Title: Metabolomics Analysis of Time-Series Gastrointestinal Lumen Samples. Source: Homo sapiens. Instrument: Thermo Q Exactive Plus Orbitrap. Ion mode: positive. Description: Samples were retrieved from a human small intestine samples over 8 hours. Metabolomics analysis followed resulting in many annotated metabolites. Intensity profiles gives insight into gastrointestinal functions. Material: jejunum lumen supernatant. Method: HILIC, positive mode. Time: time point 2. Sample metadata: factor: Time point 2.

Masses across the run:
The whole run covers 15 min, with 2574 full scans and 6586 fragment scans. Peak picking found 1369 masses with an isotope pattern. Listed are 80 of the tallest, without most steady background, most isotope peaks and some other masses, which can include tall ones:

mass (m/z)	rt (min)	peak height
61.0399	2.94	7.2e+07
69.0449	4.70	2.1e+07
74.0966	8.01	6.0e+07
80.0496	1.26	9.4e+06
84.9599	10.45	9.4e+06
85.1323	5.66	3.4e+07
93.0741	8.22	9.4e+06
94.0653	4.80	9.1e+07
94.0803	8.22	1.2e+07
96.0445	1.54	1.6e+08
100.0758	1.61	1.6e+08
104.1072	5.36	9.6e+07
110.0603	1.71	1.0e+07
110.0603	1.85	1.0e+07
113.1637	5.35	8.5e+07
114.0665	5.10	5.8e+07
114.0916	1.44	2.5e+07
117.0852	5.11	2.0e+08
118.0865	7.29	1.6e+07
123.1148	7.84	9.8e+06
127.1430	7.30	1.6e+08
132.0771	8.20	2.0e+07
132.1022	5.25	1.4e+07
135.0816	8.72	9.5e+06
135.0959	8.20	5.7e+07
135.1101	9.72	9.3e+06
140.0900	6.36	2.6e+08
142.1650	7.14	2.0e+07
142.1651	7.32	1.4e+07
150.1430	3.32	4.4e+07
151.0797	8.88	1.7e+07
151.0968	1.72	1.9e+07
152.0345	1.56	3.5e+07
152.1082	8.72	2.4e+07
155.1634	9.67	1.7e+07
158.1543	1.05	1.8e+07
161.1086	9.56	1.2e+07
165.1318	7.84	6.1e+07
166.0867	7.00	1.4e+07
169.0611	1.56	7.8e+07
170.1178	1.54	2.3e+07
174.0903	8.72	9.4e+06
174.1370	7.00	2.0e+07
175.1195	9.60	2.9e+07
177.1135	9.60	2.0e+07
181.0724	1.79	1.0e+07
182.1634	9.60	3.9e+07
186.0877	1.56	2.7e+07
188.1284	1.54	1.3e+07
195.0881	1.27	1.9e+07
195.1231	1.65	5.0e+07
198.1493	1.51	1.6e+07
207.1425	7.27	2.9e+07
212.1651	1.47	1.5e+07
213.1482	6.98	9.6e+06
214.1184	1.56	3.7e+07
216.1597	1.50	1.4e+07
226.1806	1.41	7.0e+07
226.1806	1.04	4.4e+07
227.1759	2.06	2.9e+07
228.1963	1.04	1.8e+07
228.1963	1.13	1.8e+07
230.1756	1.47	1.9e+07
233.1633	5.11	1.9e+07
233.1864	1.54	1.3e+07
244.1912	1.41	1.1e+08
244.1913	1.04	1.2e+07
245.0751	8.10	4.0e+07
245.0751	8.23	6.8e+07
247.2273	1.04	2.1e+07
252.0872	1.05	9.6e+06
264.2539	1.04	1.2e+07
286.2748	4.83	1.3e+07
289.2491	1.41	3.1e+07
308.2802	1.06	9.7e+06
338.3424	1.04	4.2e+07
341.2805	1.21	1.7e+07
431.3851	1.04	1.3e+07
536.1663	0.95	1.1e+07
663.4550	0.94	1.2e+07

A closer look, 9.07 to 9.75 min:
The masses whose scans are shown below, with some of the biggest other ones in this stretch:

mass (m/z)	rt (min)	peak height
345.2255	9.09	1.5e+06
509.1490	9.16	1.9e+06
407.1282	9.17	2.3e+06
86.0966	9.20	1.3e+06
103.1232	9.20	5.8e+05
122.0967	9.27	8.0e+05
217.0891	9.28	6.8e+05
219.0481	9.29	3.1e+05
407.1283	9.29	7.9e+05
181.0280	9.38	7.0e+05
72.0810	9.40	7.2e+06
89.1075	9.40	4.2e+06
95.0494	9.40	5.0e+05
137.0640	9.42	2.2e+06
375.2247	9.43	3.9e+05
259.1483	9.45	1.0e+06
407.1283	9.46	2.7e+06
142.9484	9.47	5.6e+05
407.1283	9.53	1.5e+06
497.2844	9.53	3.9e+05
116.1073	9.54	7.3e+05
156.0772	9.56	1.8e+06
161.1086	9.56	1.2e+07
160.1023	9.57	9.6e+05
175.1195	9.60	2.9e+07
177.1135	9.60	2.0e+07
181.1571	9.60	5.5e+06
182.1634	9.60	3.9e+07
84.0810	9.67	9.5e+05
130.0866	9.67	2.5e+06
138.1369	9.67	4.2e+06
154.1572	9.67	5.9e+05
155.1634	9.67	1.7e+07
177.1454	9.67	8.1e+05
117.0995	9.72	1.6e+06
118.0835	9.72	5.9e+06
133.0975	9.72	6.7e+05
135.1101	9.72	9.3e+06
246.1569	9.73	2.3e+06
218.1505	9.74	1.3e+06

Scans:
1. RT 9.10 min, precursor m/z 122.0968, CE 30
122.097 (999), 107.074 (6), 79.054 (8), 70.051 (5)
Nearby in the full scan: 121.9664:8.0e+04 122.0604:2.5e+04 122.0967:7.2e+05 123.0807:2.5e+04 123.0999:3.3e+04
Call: Ion C8H12N+, likely [M+H]+ of C8H11N; structure open.

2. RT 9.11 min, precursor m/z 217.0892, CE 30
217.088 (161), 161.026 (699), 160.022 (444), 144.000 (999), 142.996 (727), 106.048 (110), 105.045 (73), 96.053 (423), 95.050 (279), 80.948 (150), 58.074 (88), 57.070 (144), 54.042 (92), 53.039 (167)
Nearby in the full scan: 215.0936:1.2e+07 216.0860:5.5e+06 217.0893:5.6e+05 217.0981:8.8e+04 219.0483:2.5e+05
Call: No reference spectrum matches. No confident formula. Neutral losses: C4H8 to 161.026. Low-mass fragments fit 95.050 C6H7O+, 57.070 C4H9+, 53.039 C4H5+.

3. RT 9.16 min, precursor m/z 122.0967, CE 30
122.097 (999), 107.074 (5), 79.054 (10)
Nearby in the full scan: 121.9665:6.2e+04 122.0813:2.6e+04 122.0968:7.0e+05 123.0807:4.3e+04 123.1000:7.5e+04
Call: Ion C8H12N+, likely [M+H]+ of C8H11N; structure open. This scan alone may not settle the call.
Candidates for C8H11N [M+H]+, with the chance of each:
- 2,4,6-Trimethylpyridine, Cc1cc(C)nc(C)c1 0.37
- 2,6-Xylidine, Cc1cccc(C)c1N 0.04
- C=C1CCN2C=CCC12 (in silico) 0.03
- something else 0.56

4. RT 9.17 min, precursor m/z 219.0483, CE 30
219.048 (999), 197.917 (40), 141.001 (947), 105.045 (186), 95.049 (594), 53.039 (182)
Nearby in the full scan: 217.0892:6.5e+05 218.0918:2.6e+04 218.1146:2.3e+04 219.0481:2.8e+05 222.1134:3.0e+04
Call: Ion C12H11O2S+, likely [M+H]+ of C12H10O2S; structure open. Class: Benzene and substituted derivatives.
Candidates for C12H10O2S [M+H]+, with the chance of each:
- Diphenylsulfone, O=S(=O)(c1ccccc1)c1ccccc1 0.47
- something else 0.53

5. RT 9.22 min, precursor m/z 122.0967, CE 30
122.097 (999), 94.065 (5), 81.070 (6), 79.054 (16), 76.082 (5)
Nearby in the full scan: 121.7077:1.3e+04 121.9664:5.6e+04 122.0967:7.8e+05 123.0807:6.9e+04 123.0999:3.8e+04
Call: The ion is C8H12N+.

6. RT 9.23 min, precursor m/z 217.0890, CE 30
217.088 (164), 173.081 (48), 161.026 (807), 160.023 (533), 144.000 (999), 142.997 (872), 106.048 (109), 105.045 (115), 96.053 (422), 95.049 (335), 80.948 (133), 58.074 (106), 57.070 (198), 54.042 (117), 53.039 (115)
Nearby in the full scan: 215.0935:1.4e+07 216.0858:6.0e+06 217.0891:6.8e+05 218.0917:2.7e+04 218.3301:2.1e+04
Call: Reads as magnesium adduct ion (MgC4H16N3O4Na+).

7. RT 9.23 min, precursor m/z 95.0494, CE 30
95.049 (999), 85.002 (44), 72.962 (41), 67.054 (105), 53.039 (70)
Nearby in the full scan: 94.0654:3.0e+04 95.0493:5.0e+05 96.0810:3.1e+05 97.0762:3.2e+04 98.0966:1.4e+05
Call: The ion is C6H7O+.
Candidates, with the chance of each:
- bicyclo[3.1.0]hex-1(5)-en-6-one, O=c1c2c1CCC2 as [M+H]+ 0.07
- 5-Methylfurfuryl alcohol, Cc1ccc(CO)o1 as [M+H-H2O]+ 0.05
- 2-(2-methylidenecyclopropylidene)acetaldehyde, C=C1CC1=CC=O as [M+H]+ 0.03
- something else 0.85

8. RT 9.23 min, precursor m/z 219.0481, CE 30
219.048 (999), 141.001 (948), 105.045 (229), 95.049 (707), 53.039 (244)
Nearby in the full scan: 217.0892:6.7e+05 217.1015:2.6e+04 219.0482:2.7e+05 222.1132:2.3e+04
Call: Ion C12H11O2S+, likely [M+H]+ of C12H10O2S; structure open.
Candidates for C12H10O2S [M+H]+, with the chance of each:
- Diphenylsulfone, O=S(=O)(c1ccccc1)c1ccccc1 0.47
- something else 0.53

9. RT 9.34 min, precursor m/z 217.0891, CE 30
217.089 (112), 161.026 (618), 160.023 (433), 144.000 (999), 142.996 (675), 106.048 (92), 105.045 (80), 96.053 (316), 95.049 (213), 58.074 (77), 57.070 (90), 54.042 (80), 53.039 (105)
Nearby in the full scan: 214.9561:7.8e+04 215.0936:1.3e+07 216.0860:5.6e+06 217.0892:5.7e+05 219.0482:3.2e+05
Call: Reads as magnesium adduct ion (MgC4H16N3O4Na+).

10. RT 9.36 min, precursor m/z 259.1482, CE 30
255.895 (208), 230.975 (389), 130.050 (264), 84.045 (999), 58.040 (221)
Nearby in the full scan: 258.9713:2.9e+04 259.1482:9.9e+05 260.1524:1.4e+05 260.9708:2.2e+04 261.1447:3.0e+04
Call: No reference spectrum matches. No confident formula. Low-mass fragments fit 84.045 C4H6NO+.

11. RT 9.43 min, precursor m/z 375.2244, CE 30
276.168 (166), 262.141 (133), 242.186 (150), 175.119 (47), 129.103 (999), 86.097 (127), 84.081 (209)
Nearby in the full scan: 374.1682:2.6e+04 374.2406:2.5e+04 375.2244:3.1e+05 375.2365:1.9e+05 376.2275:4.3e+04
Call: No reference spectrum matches. Formula candidates: C16H31N4O6+ 0.73. If right, neutral C16H30N4O6, [M+H]+. Low-mass fragments fit 129.103 C6H13N2O+, 86.097 C5H12N+, 84.081 C5H10N+.

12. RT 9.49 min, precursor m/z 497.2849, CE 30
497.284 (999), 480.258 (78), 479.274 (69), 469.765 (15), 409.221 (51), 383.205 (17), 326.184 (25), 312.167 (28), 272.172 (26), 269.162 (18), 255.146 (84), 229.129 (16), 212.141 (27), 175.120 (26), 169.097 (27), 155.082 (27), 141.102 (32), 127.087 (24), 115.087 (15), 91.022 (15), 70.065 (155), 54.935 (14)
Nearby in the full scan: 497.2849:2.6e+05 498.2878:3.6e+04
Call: Ion formula probably C21H37N8O6+.
Candidates for C21H36N8O6 [M+H]+, with the chance of each:
- Enterostatin, CC(N)C(=O)N1CCCC1C(=O)NCC(=O)N1CCCC1C(=O)NC(CCCNC(=N)N)C(=O)O 0.35
- something else 0.65

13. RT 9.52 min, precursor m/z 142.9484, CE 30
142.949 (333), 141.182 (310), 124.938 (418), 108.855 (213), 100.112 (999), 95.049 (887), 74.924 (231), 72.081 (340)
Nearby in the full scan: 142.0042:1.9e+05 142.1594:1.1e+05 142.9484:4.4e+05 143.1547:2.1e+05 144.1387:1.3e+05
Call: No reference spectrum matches. No confident formula. Neutral losses: H2O to 124.938.

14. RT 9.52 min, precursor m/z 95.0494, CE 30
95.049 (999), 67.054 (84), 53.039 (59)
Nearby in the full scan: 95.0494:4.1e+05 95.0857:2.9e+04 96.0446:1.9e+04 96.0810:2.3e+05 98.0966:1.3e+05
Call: Ion C6H7O+, likely [M+H]+ of C6H6O; structure open.
Candidates for C6H6O [M+H]+, with the chance of each:
- Phenol, Oc1ccccc1 0.41
- bicyclo[2.2.0]hex-5-en-2-one, O=C1CC2C=CC12 0.04
- something else 0.55

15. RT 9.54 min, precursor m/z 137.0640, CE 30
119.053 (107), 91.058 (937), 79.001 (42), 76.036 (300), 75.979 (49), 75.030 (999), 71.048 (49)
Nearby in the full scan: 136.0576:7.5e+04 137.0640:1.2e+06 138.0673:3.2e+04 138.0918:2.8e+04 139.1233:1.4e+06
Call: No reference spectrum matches. No confident formula. Neutral losses: H2O to 119.053, CH2O2 to 91.058.

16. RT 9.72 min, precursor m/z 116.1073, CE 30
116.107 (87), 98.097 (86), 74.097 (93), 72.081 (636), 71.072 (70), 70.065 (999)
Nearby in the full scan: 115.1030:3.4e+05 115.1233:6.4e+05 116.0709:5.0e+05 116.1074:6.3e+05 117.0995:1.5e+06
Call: The ion is C6H14NO+.

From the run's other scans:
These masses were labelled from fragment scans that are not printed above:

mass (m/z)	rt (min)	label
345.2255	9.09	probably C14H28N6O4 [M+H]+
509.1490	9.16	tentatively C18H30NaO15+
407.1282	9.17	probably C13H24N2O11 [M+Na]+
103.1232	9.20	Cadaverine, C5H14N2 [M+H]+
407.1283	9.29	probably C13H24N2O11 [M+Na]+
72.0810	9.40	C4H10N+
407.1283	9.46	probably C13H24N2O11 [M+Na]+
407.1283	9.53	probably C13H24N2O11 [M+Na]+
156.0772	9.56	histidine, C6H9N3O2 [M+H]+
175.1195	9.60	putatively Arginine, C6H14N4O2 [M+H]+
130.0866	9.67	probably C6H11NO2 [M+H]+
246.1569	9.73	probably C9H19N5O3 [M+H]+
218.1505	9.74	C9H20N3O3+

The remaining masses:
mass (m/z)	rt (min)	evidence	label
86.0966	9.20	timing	probably [M+H-NH3]+ of the molecule that gives 103.1232 (Cadaverine)
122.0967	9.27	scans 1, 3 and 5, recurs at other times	probably C8H11N [M+H]+ (perhaps background, or a peak's tail)
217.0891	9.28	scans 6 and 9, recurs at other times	probably a magnesium adduct ion (perhaps background, or a peak's tail)
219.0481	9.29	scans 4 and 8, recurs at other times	probably C12H10O2S [M+H]+ (perhaps background, or a peak's tail)
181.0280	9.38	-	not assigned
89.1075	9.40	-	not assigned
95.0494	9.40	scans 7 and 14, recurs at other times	probably C6H6O [M+H]+ (perhaps background, or a peak's tail)
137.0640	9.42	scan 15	not assigned
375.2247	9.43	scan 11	not assigned
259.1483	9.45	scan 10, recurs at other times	not assigned (perhaps background, or a peak's tail)
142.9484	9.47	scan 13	not assigned
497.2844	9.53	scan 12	tentatively C21H37N8O6+
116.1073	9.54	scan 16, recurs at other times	C6H14NO+ (perhaps background, or a peak's tail)
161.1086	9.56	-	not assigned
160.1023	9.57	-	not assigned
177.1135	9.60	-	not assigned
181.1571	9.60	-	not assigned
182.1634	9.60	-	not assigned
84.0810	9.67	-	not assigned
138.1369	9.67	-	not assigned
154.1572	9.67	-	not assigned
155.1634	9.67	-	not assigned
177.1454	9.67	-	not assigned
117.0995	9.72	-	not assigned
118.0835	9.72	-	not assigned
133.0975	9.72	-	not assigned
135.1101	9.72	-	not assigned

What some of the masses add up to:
- At 9.20 min, 2 masses probably come from one molecule, Cadaverine (C5H14N2): 103.1232 [M+H]+ and 86.0966 [M+H-NH3]+.